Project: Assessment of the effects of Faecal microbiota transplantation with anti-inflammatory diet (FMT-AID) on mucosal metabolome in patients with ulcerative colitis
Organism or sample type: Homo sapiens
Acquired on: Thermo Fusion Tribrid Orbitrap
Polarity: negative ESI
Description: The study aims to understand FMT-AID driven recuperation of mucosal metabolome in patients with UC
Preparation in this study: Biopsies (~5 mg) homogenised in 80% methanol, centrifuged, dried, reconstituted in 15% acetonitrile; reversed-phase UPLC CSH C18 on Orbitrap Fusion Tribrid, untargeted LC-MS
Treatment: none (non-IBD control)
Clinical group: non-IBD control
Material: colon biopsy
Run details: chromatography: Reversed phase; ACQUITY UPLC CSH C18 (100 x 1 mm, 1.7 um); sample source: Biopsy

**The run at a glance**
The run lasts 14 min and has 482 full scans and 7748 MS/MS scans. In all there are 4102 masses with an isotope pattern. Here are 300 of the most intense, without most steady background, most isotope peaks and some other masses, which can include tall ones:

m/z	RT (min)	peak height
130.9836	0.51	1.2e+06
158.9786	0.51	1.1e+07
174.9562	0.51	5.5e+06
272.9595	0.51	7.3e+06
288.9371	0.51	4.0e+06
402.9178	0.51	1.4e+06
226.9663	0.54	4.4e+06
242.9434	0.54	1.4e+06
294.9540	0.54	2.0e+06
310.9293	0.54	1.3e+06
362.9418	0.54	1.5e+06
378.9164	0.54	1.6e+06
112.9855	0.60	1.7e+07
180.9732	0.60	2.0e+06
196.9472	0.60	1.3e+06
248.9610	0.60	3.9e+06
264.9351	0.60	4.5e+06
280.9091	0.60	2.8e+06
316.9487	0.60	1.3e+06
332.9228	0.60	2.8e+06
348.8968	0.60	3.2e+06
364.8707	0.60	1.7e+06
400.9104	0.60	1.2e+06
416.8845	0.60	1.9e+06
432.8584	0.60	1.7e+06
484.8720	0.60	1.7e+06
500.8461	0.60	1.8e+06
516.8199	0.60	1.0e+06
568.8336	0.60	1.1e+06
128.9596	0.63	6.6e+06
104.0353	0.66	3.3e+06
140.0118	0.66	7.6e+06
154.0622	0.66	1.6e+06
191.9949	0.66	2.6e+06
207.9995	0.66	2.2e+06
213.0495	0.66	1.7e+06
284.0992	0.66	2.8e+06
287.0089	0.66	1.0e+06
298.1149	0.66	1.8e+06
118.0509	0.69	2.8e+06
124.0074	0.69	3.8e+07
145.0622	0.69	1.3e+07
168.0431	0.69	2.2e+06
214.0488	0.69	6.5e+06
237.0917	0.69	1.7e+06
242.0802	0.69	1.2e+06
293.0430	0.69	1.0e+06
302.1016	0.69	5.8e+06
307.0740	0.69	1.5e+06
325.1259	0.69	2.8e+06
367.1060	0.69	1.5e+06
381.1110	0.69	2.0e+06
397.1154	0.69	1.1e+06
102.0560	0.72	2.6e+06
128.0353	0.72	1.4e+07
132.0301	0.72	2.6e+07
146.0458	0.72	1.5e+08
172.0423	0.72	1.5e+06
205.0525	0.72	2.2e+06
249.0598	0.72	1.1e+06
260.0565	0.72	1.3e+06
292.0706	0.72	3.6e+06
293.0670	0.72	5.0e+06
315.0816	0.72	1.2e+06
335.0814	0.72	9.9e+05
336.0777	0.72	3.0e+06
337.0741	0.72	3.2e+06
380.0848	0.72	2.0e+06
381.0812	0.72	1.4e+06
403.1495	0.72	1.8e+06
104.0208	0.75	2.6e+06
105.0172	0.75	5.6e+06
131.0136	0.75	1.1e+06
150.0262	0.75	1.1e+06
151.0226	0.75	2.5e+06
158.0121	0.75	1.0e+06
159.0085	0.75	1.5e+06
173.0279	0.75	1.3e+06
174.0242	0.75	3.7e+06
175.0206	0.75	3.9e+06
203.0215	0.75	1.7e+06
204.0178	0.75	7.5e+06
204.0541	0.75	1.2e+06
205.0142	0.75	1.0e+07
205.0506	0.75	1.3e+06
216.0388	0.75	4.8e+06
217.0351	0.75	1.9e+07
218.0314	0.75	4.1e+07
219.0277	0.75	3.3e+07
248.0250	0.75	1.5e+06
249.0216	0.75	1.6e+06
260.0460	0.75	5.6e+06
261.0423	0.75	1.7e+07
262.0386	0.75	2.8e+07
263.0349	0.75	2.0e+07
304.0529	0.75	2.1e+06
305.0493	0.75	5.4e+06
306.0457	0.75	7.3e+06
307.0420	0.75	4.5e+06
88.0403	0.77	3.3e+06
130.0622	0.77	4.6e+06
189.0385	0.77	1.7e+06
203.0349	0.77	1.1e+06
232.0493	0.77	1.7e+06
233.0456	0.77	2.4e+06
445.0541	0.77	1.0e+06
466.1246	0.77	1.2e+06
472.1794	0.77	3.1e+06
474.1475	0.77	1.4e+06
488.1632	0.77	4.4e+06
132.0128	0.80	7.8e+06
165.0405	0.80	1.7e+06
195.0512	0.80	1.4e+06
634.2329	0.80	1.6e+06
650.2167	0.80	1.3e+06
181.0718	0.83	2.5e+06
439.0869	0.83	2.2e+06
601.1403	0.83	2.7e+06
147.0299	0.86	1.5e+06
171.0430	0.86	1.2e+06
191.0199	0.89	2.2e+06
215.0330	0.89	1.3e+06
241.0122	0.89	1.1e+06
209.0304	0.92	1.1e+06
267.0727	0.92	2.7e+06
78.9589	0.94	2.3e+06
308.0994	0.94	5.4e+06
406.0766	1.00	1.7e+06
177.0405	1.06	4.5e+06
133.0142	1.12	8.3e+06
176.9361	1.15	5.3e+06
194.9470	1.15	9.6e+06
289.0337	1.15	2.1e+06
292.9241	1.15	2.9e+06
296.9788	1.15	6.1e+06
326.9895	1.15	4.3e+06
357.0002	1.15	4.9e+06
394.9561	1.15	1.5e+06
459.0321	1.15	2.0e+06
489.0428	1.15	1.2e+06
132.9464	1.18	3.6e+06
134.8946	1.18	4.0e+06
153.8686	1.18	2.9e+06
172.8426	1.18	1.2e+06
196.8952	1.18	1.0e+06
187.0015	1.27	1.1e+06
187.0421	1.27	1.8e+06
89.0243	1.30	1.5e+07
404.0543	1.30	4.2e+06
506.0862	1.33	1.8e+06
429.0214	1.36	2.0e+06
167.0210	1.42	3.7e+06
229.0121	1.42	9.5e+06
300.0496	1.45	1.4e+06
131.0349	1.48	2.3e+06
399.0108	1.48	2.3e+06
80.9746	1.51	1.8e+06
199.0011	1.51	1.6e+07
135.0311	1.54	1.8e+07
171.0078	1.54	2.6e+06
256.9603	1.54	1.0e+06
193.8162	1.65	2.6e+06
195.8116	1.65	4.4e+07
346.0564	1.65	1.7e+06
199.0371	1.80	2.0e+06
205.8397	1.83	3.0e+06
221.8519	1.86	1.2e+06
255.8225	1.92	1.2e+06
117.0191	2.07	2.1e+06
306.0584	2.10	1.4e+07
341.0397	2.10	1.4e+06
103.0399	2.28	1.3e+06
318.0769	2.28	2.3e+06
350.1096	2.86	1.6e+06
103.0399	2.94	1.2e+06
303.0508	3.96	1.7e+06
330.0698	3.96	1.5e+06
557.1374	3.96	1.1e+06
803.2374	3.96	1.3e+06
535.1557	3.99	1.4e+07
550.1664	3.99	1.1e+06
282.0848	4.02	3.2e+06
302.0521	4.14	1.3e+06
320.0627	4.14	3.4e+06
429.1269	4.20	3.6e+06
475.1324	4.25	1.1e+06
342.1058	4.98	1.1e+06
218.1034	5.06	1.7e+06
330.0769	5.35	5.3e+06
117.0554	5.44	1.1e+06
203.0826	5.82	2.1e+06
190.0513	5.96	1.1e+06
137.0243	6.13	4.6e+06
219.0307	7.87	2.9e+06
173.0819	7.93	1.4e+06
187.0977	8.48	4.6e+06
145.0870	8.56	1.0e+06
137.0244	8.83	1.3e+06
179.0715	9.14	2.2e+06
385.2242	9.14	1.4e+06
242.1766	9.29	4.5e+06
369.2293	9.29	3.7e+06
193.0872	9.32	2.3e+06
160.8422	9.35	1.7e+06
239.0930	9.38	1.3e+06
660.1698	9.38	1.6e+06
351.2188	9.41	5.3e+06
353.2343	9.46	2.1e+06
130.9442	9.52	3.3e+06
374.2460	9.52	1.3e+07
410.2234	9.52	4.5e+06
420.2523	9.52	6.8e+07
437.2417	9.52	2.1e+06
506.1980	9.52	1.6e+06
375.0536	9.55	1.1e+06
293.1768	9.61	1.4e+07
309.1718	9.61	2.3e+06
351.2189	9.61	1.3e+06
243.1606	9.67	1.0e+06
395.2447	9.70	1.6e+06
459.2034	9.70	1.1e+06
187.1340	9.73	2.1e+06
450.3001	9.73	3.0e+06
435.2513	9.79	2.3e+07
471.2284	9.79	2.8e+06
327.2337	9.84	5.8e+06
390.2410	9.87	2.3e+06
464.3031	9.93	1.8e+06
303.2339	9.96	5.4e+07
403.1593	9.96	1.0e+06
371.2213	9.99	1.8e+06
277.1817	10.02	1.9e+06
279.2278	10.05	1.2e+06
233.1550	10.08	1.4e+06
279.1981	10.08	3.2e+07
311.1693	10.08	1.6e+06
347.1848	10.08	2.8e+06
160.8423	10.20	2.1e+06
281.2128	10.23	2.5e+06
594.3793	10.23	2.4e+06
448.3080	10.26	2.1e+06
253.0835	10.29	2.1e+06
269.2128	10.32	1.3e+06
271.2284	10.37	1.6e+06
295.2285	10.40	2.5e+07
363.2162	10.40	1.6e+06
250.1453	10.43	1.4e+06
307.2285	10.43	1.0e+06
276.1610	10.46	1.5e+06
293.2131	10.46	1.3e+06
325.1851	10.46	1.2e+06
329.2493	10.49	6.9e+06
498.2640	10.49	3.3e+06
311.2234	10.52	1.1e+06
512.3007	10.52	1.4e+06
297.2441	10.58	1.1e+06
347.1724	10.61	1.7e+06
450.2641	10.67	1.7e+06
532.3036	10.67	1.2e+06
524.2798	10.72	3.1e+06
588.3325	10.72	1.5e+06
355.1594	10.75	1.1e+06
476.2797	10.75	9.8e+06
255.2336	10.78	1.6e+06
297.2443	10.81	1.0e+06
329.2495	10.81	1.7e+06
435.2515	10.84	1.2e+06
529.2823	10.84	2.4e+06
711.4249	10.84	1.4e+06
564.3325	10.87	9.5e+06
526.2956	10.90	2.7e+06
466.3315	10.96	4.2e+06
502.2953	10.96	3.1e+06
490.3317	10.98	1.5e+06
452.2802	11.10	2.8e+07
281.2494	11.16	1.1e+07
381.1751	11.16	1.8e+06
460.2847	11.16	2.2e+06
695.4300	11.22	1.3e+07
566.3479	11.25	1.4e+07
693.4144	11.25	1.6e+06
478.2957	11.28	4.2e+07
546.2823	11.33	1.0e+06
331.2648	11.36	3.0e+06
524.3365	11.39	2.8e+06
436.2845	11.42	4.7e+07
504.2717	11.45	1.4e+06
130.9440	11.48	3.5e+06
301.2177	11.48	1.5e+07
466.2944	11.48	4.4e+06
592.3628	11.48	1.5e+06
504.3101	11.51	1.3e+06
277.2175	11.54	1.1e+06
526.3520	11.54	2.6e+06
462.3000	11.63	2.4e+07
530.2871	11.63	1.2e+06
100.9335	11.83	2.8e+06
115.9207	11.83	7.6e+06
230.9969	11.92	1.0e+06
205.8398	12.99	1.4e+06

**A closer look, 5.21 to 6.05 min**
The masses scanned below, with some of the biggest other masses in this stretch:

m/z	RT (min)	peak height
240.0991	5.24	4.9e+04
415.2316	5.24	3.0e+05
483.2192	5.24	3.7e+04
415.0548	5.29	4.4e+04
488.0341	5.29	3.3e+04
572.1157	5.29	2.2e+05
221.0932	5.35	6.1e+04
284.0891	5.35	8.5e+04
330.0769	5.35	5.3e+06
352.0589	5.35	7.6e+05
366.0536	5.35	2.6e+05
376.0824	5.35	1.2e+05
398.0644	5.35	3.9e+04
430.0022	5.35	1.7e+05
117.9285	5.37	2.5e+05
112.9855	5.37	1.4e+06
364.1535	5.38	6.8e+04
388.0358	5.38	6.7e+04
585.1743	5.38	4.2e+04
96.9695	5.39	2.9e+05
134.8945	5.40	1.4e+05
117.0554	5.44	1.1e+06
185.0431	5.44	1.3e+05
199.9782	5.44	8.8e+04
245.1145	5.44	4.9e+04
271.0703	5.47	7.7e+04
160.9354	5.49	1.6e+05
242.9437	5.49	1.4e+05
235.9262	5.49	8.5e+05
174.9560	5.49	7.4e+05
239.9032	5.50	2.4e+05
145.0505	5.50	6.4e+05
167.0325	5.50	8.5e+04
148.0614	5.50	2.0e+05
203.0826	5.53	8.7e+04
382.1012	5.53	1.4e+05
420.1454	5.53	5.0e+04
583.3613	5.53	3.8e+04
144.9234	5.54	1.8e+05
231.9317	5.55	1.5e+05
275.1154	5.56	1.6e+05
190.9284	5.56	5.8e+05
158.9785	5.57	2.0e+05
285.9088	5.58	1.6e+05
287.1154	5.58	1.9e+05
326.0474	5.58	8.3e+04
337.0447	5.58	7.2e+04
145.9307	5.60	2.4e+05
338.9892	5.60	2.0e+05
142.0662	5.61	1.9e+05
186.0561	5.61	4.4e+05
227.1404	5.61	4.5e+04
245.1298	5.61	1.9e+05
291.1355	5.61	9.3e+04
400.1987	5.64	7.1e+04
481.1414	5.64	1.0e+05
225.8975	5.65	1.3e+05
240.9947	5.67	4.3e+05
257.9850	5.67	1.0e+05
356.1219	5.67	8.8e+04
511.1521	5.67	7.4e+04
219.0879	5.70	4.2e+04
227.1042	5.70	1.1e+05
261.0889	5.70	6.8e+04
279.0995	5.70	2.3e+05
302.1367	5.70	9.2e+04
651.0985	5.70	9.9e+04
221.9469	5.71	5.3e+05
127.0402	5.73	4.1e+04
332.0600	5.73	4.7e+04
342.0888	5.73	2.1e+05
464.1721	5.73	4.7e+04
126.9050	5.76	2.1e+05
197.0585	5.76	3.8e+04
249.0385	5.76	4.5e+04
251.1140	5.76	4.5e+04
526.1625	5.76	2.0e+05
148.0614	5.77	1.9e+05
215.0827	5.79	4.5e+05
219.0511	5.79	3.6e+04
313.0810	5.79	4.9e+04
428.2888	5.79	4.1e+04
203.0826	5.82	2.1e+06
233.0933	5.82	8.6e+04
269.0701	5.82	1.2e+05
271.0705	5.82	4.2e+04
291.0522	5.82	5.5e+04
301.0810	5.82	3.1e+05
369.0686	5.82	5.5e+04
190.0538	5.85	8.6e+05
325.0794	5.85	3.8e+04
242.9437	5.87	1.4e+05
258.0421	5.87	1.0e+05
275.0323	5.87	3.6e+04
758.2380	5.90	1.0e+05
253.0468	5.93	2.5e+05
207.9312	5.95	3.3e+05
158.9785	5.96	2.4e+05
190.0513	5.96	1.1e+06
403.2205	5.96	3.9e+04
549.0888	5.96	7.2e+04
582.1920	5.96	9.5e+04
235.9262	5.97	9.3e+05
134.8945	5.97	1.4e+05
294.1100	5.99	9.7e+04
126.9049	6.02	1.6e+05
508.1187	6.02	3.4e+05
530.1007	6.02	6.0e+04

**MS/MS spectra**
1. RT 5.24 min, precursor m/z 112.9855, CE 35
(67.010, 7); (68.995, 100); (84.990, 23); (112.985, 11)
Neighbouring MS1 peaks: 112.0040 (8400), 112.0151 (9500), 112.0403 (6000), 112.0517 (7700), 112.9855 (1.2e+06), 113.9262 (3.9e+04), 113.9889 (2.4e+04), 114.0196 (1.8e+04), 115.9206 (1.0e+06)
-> Likely formula C2HF3O2 ([M-H]-, ion C2F3O2-). (p = 0.92). Likely class: Carboxylic acids and derivatives.
Fragment ions: 112.985 = C2F3O2- (precursor) | 84.990 = CF3O- loss of CO | 68.995 = CF3- loss of CO2
Candidates for C2HF3O2 [M-H]-, with the chance of each: Trifluoroacetic acid, O=C(O)C(F)(F)F, p=0.49 | 2,2-difluoro-2-hydroxyacetyl fluoride, O=C(F)C(O)(F)F, p=0.18 | none of these, p=0.33

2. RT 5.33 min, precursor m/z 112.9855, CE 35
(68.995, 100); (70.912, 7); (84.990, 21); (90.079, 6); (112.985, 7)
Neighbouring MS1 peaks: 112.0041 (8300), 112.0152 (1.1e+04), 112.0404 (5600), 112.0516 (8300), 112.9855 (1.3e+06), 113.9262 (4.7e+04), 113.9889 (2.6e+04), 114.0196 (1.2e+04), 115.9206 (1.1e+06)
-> Likely formula C2HF3O2 ([M-H]-, ion C2F3O2-). (p = 0.92). Likely class: Carboxylic acids and derivatives.
Fragment ions: 112.985 = C2F3O2- (precursor) | 84.990 = CF3O- loss of CO | 68.995 = CF3- loss of CO2
Candidates for C2HF3O2 [M-H]-, with the chance of each: Trifluoroacetic acid, O=C(O)C(F)(F)F, p=0.49 | 2,2-difluoro-2-hydroxyacetyl fluoride, O=C(F)C(O)(F)F, p=0.20 | none of these, p=0.31

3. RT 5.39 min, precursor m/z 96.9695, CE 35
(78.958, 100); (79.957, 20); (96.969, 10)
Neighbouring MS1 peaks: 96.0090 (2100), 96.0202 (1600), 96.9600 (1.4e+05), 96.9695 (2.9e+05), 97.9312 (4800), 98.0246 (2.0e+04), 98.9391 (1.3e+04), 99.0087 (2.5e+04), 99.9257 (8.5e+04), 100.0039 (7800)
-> Composition H2O4P-; not identified further. Possibly formed in the source. (p = 0.97).
Fragment ions: 96.969 = H2O4P- (precursor) | 78.958 = O3P- loss of H2O

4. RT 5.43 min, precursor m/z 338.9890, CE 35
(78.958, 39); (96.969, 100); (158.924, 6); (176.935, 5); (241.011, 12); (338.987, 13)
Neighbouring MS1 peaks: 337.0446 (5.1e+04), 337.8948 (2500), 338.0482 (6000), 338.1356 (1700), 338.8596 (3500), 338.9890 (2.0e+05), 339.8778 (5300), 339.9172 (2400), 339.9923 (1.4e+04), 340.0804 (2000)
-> Likely formula C6H14O12P2 ([M-H]-, ion C6H13O12P2-). (p = 0.99). Likely class: Organooxygen compounds.
Fragment ions: 338.987 = C6H13O12P2- (precursor) | 241.011 = C6H10O8P- loss of H3PO4 | 96.969 = H2O4P- | 78.958 = O3P-

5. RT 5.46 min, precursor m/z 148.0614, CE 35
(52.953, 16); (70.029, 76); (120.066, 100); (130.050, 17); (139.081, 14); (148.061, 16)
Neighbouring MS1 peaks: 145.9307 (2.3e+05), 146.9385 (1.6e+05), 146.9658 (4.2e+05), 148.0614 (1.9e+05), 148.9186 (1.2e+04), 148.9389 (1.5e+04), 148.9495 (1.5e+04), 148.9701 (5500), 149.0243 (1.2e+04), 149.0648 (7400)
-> Best ion formula, uncertain: C5H10NO4-. (p = 0.78).
Fragment ions: 148.061 = C5H10NO4- (precursor) | 130.050 = C5H8NO3- loss of H2O | 120.066 = C4H10NO3- loss of CO | 70.029 = C3H4NO- loss of C2H6O3
Candidates for C5H11NO4 [M-H]-, with the chance of each: N-[1,3-dihydroxy-2-(hydroxymethyl)propan-2-yl]formamide, O=CNC(CO)(CO)CO, p=0.36 | N-(2,3,4-trihydroxybutyl)formamide, O=CNCC(O)C(O)CO, p=0.10 | N-(1,3,4-trihydroxybutan-2-yl)formamide, O=CNC(CO)C(O)CO, p=0.04 | none of these, p=0.50

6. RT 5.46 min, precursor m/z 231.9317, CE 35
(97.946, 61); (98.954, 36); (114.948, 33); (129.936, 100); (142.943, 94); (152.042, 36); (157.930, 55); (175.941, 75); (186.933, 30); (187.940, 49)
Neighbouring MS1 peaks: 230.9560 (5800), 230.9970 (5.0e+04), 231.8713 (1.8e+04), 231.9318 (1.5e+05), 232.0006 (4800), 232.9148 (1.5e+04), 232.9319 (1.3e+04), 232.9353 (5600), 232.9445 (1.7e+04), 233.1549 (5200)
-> Reads as inorganic or metal-containing ion. (p = 0.80)

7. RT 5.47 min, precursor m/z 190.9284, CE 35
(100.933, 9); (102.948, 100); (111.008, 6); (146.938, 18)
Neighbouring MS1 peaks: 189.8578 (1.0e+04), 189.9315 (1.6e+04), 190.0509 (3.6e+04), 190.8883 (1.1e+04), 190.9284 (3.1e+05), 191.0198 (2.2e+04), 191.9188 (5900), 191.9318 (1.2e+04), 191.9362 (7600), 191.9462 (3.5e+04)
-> Reads as inorganic or metal-containing ion. (p = 0.80)

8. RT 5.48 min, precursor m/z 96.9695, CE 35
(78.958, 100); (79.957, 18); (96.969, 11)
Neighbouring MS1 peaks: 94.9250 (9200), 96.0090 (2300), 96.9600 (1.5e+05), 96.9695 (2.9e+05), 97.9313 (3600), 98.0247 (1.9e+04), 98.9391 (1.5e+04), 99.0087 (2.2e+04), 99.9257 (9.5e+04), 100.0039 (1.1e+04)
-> Best ion formula, uncertain: H2O4P-. Possibly formed in the source. (p = 0.84).
Fragment ions: 96.969 = H2O4P- (precursor) | 78.958 = O3P- loss of H2O

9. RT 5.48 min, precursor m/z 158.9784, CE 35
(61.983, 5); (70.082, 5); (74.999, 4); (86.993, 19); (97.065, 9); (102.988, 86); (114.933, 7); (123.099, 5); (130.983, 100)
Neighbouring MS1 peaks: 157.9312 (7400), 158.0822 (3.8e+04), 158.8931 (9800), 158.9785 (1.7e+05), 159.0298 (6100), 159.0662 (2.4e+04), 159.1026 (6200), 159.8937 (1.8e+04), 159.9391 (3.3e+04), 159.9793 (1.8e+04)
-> Reads as magnesium adduct ion (MgC3H3O6-). (p = 0.86)

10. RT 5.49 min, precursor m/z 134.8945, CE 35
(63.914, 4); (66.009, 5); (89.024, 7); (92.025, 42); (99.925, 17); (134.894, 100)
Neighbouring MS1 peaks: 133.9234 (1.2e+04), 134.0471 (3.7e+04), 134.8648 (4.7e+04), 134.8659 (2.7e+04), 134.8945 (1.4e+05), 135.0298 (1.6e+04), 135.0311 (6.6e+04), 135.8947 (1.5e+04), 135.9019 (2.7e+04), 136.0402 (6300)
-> Reads as inorganic or metal-containing ion. A better scan would help confirm this. (p = 0.78) The spectrum may be mixed.

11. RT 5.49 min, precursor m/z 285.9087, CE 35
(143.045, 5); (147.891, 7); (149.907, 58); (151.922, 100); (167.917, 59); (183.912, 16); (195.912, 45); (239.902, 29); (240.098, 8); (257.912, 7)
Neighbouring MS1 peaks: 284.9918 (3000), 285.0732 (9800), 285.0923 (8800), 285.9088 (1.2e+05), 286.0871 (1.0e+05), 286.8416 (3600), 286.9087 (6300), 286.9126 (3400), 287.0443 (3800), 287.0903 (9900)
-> Reads as inorganic or metal-containing ion. (p = 0.80)

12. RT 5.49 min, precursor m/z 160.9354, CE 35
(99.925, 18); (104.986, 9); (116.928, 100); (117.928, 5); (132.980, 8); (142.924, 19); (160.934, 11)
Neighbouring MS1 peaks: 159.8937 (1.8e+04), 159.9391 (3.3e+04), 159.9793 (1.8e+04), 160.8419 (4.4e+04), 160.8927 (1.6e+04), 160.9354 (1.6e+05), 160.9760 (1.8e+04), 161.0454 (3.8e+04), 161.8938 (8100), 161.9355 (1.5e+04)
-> Reads as inorganic or metal-containing ion. (p = 0.80)

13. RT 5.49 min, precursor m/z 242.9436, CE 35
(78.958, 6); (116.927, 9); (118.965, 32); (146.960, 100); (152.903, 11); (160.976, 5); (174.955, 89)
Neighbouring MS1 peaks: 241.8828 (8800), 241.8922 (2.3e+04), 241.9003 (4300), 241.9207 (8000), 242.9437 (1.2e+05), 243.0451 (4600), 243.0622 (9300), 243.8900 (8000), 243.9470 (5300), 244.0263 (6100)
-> Reads as inorganic or metal-containing ion. A better scan would help confirm this. (p = 0.78)

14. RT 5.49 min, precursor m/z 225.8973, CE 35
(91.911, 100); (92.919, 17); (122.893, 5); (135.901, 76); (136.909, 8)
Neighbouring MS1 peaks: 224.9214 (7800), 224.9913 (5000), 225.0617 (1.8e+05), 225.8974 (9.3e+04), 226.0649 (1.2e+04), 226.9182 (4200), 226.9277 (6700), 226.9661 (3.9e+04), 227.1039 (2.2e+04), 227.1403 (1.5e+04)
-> Reads as inorganic or metal-containing ion. (p = 0.80)

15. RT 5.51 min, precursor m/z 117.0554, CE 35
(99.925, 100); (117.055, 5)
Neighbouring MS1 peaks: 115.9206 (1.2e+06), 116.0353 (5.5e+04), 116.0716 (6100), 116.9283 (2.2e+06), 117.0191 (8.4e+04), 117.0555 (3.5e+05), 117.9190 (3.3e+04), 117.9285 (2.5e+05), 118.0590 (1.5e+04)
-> Composition C5H9O3-; not identified further. A better scan would help confirm this. The spectrum may be mixed.

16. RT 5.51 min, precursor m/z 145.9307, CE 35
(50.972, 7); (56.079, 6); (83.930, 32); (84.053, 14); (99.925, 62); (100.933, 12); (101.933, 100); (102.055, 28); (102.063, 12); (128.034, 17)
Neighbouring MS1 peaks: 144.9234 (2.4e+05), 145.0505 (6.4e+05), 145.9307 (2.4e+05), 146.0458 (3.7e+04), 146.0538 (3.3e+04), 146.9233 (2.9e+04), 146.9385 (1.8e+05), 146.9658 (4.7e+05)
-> Reads as inorganic or metal-containing ion. (p = 0.80)

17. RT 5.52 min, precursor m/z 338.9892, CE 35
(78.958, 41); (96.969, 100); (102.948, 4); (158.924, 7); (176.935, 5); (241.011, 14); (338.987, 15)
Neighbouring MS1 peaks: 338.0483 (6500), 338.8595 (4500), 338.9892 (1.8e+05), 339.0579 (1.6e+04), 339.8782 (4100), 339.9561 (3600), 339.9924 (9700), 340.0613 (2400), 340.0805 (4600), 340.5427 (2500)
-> Likely formula C6H14O12P2 ([M-H]-, ion C6H13O12P2-). (p = 0.99). Likely class: Organooxygen compounds.
Fragment ions: 338.987 = C6H13O12P2- (precursor) | 241.011 = C6H10O8P- loss of H3PO4 | 96.969 = H2O4P- | 78.958 = O3P-

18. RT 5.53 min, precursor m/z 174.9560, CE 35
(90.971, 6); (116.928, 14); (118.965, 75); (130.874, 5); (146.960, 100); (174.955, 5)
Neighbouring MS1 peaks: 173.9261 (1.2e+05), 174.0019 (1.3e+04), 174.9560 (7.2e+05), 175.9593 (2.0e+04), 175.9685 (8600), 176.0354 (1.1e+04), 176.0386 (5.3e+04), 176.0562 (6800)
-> Reads as calcium adduct ion (CaC3H3O6-). (p = 0.89)

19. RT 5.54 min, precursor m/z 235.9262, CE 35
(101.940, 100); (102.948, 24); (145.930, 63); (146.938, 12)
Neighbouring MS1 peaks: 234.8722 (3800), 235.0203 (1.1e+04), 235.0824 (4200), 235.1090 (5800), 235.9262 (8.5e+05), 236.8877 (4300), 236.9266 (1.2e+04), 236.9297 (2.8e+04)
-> Reads as inorganic or metal-containing ion. (p = 0.80)

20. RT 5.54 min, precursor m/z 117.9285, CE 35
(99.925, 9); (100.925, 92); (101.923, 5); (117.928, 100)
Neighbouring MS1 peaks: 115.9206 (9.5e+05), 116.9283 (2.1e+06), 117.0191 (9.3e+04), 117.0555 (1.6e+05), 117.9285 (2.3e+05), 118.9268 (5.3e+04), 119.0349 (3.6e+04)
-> Reads as inorganic or metal-containing ion. A better scan would help confirm this. (p = 0.78)

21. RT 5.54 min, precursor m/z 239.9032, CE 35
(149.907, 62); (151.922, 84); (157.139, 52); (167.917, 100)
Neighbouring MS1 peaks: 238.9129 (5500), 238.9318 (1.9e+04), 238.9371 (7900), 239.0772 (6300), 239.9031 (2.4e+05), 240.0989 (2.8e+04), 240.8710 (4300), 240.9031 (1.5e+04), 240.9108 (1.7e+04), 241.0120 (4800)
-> Reads as inorganic or metal-containing ion. (p = 0.65)

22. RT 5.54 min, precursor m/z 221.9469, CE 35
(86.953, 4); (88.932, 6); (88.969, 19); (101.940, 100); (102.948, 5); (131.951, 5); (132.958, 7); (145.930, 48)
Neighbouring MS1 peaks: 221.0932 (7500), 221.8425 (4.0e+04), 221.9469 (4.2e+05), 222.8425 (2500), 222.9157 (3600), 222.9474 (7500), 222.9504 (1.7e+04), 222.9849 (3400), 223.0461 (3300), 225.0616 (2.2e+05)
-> Reads as inorganic or metal-containing ion. (p = 0.80)

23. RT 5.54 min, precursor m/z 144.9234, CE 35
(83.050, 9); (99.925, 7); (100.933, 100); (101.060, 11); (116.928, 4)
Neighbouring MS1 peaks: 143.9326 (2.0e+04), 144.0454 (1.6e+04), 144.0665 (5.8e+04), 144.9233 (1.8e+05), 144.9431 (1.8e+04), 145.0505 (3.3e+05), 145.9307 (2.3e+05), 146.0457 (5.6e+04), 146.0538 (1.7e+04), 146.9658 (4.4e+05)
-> Reads as inorganic or metal-containing ion. (p = 0.80) The spectrum may be mixed.

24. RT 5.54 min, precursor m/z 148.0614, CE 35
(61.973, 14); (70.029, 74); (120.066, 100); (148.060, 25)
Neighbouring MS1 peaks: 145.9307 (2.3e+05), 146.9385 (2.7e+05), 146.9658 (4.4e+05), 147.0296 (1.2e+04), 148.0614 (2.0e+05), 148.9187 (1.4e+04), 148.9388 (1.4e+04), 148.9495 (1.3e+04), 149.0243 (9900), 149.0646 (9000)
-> Best ion formula, uncertain: C5H10NO4-. (p = 0.77).
Fragment ions: 148.060 = C5H10NO4- (precursor) | 120.066 = C4H10NO3- loss of CO | 70.029 = C3H4NO- loss of C2H6O3

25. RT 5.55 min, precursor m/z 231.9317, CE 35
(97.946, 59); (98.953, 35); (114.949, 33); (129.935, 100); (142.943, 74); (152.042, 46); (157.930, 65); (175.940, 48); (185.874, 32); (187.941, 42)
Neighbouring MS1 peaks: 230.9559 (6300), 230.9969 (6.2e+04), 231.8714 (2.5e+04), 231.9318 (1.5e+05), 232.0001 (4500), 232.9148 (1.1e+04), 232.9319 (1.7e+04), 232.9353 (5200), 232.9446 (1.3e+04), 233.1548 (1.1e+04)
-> Reads as inorganic or metal-containing ion. (p = 0.80)

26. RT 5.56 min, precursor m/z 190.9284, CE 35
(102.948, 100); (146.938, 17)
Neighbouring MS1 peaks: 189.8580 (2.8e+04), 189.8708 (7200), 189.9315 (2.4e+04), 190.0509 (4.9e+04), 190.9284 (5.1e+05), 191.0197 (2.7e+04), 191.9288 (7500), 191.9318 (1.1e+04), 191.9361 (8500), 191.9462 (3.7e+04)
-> Reads as inorganic or metal-containing ion. (p = 0.80)

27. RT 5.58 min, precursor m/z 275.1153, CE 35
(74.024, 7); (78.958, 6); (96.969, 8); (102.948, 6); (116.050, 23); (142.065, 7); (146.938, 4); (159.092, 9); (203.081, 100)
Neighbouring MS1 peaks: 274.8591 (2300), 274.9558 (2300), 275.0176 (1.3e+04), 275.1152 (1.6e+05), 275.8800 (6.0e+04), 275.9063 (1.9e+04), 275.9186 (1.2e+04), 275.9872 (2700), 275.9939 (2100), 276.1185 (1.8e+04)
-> Likely formula C13H16N4O3 ([M-H]-, ion C13H15N4O3-). (p = 0.77). Likely class: Carboxylic acids and derivatives.
Fragment ions: 203.081 = C11H11N2O2- loss of C2H4N2O | 159.092 = C10H11N2- | 142.065 = C10H8N- | 116.050 = C8H6N- | 74.024 = C2H4NO2-
Candidates for C13H16N4O3 [M-H]-, with the chance of each: NNCC(=O)NC(Cc1c[nH]c2ccccc12)C(=O)O (in silico), p=0.13 | none of these, p=0.87

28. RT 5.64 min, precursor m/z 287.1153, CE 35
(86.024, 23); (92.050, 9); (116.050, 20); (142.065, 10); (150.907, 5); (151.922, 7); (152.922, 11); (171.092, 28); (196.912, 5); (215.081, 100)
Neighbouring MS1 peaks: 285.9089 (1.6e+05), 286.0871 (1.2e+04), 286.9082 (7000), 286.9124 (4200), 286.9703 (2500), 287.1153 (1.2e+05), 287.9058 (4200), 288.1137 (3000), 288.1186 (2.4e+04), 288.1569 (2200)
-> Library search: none. Ranked ion formulas (unconfirmed): C14H15N4O3- 0.93. If right, neutral C14H16N4O3, [M-H]-. Under C14H15N4O3-: peaks explained: 215.081 C12H11N2O2-, 171.092 C11H11N2-, 142.065 C10H8N-, 116.050 C8H6N-, 92.050 C6H6N-, 86.024 C3H4NO2-.

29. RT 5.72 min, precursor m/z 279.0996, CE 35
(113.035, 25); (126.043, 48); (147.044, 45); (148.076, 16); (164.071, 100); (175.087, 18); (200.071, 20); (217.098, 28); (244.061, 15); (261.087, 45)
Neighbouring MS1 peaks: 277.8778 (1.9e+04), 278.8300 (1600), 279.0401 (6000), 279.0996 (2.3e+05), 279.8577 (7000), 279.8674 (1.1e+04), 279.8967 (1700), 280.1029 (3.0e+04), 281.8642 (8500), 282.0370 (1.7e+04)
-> Asp-Phe, C13H16N2O5, [M-H]-, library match (level 2). SMILES NC(CC(=O)O)C(=O)NC(Cc1ccccc1)C(=O)O. Compound class: Organic acids and derivatives / Carboxylic acids and derivatives.
Fragment ions: 261.087 = C13H13N2O4- loss of H2O | 244.061 = C13H10NO4- loss of H2O + NH3 | 217.098 = C12H13N2O2- loss of CH2O3 | 200.071 = C12H10NO2- loss of CH5NO3 | 175.087 = C10H11N2O- | 164.071 = C9H10NO2- | 148.076 = C9H10NO- | 147.044 = C9H7O2- | 126.043 = C5H6N2O2-• | 113.035 = C4H5N2O2-

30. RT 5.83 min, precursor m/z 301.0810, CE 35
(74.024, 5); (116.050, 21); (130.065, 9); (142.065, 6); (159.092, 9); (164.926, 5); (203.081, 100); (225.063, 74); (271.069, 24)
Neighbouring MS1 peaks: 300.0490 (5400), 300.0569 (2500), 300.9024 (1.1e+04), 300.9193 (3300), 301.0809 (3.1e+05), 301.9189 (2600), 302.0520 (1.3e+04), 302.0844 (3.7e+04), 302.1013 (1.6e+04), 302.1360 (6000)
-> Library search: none. Ranked ion formulas (unconfirmed): C13H12F3N2O3- 0.45. Losses from the precursor: CH2O to 271.069.

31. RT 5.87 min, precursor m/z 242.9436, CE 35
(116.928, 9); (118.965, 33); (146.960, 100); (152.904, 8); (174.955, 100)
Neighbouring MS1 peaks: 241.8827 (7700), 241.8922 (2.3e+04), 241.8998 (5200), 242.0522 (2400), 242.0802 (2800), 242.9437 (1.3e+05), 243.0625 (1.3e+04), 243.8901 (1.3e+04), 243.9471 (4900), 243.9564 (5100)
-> Reads as inorganic or metal-containing ion. A better scan would help confirm this. (p = 0.78)

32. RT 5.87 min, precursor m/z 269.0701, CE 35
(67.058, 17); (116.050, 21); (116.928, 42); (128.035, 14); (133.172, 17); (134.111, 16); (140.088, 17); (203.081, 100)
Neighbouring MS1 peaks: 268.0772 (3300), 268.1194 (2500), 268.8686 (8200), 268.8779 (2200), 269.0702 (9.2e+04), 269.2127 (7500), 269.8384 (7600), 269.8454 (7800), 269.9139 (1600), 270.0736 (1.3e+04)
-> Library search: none. No formula scored well.

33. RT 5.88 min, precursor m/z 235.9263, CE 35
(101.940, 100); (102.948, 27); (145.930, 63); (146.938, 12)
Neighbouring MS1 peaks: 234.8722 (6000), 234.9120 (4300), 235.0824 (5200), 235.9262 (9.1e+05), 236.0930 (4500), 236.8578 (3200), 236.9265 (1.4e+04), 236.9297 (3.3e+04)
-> Reads as inorganic or metal-containing ion. (p = 0.80)

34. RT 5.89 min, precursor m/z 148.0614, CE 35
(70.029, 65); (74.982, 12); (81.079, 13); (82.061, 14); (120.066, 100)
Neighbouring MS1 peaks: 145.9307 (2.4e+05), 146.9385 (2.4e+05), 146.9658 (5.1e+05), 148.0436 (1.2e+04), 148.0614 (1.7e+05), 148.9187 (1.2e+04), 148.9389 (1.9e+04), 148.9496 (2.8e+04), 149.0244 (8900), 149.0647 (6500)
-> Best ion formula, uncertain: C5H10NO4-. (p = 0.63).
Fragment ions: 120.066 = C4H10NO3- loss of CO | 70.029 = C3H4NO- loss of C2H6O3
Candidates for C5H11NO4 [M-H]-, with the chance of each: N-[1,3-dihydroxy-2-(hydroxymethyl)propan-2-yl]formamide, O=CNC(CO)(CO)CO, p=0.12 | none of these, p=0.88

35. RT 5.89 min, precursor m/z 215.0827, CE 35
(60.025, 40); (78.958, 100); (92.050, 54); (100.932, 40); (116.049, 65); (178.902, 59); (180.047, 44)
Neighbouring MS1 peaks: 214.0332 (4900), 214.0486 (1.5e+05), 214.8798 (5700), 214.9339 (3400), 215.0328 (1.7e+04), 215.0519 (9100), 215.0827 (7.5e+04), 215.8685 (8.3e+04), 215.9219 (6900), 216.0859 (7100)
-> Composition C12H11N2O2-; not identified further. A better scan would help confirm this. Much of the strong signal is not assigned to this ion.

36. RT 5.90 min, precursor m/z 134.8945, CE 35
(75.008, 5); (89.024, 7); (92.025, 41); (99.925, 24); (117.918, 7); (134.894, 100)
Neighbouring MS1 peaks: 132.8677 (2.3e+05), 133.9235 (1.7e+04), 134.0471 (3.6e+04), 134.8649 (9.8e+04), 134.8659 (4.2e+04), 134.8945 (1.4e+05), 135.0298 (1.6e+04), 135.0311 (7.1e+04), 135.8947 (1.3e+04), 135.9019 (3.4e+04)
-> Reads as inorganic or metal-containing ion. A better scan would help confirm this. (p = 0.78) The spectrum may be mixed.

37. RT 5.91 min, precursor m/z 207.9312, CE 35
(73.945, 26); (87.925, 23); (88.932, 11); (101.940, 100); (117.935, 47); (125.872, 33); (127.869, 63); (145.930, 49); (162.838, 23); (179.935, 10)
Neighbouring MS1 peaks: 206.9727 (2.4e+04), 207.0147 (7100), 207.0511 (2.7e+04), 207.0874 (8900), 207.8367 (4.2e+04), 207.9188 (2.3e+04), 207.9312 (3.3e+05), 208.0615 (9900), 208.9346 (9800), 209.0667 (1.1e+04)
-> Reads as inorganic or metal-containing ion. (p = 0.80)

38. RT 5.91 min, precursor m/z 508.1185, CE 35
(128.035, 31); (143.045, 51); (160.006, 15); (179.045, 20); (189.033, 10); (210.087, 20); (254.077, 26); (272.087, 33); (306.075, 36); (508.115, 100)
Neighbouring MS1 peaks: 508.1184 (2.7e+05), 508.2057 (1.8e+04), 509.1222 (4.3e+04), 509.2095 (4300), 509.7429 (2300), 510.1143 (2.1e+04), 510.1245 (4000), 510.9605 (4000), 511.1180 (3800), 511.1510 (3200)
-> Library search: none. No formula scored well.

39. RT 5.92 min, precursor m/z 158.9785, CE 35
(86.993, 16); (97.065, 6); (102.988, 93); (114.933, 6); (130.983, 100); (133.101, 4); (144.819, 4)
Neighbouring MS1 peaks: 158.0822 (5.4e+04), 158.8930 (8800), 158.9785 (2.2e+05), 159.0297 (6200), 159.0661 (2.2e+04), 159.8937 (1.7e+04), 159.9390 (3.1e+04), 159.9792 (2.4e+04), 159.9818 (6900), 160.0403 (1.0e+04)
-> Reads as magnesium adduct ion (MgC3H3O6-). (p = 0.86)

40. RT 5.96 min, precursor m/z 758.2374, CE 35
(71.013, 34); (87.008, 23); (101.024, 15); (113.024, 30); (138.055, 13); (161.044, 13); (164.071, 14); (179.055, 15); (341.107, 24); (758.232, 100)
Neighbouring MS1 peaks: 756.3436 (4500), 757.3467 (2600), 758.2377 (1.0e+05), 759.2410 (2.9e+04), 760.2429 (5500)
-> Ion C29H44NO22-; neutral C29H45NO22, RDBE 8; structure open.
Fragment ions: 758.232 = C29H44NO22- (precursor) | 341.107 = C12H21O11- | 179.055 = C6H11O6- | 164.071 = C9H10NO2- | 161.044 = C6H9O5- | 138.055 = C7H8NO2- | 113.024 = C5H5O3- | 101.024 = C4H5O3- | 87.008 = C3H3O3- | 71.013 = C3H3O2-

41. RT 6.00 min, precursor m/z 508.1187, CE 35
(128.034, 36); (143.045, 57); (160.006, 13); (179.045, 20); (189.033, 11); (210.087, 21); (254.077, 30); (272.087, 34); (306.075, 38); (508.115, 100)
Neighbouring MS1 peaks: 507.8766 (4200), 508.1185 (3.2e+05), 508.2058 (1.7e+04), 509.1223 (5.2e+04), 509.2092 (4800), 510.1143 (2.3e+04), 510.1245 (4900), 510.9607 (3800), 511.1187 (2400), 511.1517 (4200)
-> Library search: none. Ranked ion formulas (unconfirmed): C25H22N3O7S- 0.12.

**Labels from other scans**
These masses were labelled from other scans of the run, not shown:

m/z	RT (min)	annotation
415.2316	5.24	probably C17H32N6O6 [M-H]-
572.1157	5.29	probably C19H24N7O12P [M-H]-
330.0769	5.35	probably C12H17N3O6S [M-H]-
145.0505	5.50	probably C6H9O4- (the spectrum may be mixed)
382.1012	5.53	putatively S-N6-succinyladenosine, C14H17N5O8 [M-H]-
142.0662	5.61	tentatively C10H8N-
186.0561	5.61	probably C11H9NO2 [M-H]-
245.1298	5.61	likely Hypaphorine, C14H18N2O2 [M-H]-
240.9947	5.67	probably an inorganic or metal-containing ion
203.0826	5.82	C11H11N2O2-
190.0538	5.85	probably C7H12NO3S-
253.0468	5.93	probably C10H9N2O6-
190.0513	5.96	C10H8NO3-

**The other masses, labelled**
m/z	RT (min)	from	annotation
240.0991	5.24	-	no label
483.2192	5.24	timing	probably [M-H+HCOONa]- of the molecule that gives 415.2316 (C17H32N6O6)
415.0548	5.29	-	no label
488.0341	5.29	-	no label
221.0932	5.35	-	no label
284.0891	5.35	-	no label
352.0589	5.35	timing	probably [M+Na-2H]- of the molecule that gives 330.0769 (C12H17N3O6S)
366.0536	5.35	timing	probably [M+Cl]- of the molecule that gives 330.0769 (C12H17N3O6S)
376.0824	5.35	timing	probably [M+HCOO]- of the molecule that gives 330.0769 (C12H17N3O6S)
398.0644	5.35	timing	probably [M-H+HCOONa]- of the molecule that gives 330.0769 (C12H17N3O6S)
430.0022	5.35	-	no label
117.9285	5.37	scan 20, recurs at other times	probably an inorganic or metal-containing ion (perhaps background, or a peak's tail)
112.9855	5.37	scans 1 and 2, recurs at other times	probably C2HF3O2 [M-H]- (perhaps background, or a peak's tail)
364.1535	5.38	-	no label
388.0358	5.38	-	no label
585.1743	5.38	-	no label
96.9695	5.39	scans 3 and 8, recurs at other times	probably H2O4P- (perhaps background, or a peak's tail)
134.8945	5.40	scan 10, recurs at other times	probably an inorganic or metal-containing ion (perhaps background, or a peak's tail)
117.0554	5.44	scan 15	probably C5H9O3- (the spectrum may be mixed)
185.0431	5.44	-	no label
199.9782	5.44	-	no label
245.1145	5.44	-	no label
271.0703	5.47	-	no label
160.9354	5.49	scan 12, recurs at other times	probably an inorganic or metal-containing ion (perhaps background, or a peak's tail)
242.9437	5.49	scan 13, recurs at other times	probably an inorganic or metal-containing ion (perhaps background, or a peak's tail)
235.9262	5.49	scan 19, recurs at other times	probably an inorganic or metal-containing ion (perhaps background, or a peak's tail)
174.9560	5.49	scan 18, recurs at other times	probably a calcium adduct ion (perhaps background, or a peak's tail)
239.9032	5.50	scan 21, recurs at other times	probably an inorganic or metal-containing ion (perhaps background, or a peak's tail)
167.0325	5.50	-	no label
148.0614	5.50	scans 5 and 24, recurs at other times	tentatively C5H10NO4- (perhaps background, or a peak's tail)
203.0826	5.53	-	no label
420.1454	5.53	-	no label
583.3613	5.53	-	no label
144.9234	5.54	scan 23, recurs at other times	probably an inorganic or metal-containing ion (perhaps background, or a peak's tail)
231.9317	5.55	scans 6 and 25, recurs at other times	probably an inorganic or metal-containing ion (perhaps background, or a peak's tail)
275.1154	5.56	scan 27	probably C13H16N4O3 [M-H]-
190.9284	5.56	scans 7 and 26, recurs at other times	probably an inorganic or metal-containing ion (perhaps background, or a peak's tail)
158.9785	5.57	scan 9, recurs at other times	probably a magnesium adduct ion (perhaps background, or a peak's tail)
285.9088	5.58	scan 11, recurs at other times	probably an inorganic or metal-containing ion (perhaps background, or a peak's tail)
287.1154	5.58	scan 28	no label
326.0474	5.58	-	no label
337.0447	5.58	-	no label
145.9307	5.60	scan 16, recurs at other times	probably an inorganic or metal-containing ion (perhaps background, or a peak's tail)
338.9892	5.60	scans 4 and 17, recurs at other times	probably C6H14O12P2 [M-H]- (perhaps background, or a peak's tail)
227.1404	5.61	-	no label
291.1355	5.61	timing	probably [M+HCOO]- of the molecule that gives 245.1298 (likely Hypaphorine)
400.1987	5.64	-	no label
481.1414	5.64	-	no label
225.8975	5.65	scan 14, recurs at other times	probably an inorganic or metal-containing ion (perhaps background, or a peak's tail)
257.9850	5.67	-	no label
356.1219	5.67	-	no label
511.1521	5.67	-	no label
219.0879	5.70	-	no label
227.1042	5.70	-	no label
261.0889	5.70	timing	probably [M-H-H2O]- of the molecule that gives 279.0995 (putatively Asp-Phe)
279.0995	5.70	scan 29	putatively Asp-Phe, C13H16N2O5 [M-H]-
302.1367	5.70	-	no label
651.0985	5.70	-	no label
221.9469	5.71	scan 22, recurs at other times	probably an inorganic or metal-containing ion (perhaps background, or a peak's tail)
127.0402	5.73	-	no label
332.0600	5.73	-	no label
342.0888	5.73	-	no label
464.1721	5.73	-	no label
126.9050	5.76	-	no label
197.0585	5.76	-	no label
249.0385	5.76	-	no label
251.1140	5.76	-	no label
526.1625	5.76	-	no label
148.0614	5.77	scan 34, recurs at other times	tentatively C5H10NO4- (perhaps background, or a peak's tail)
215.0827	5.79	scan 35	probably C12H11N2O2- (the spectrum may be mixed)
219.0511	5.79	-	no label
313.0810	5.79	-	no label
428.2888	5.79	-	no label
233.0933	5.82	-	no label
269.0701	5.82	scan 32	no label
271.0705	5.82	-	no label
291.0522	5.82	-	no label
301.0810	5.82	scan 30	no label
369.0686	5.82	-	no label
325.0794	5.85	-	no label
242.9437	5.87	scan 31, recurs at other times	probably an inorganic or metal-containing ion (perhaps background, or a peak's tail)
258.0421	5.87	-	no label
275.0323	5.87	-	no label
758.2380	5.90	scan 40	C29H44NO22-
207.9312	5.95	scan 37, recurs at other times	probably an inorganic or metal-containing ion (perhaps background, or a peak's tail)
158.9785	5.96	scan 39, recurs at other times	probably a magnesium adduct ion (perhaps background, or a peak's tail)
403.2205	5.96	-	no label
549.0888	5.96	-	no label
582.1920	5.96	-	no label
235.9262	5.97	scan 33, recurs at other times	probably an inorganic or metal-containing ion (perhaps background, or a peak's tail)
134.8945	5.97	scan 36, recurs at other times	probably an inorganic or metal-containing ion (perhaps background, or a peak's tail)
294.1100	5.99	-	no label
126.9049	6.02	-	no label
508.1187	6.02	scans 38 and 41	no label
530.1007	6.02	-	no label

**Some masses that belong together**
- At 5.24 min, 2 masses probably come from one molecule, C17H32N6O6: 415.2316 [M-H]- and 483.2192 [M-H+HCOONa]-.
- At 5.35 min, 5 masses probably come from one molecule, C12H17N3O6S: 330.0769 [M-H]-, 376.0824 [M+HCOO]-, 366.0536 [M+Cl]-, 352.0589 [M+Na-2H]- and 398.0644 [M-H+HCOONa]-.
- At 5.61 min, 2 masses probably come from one molecule, likely Hypaphorine (C14H18N2O2): 245.1298 [M-H]- and 291.1355 [M+HCOO]-.
- At 5.70 min, 2 masses probably come from one molecule, putatively Asp-Phe (C13H16N2O5): 279.0995 [M-H]- and 261.0889 [M-H-H2O]-.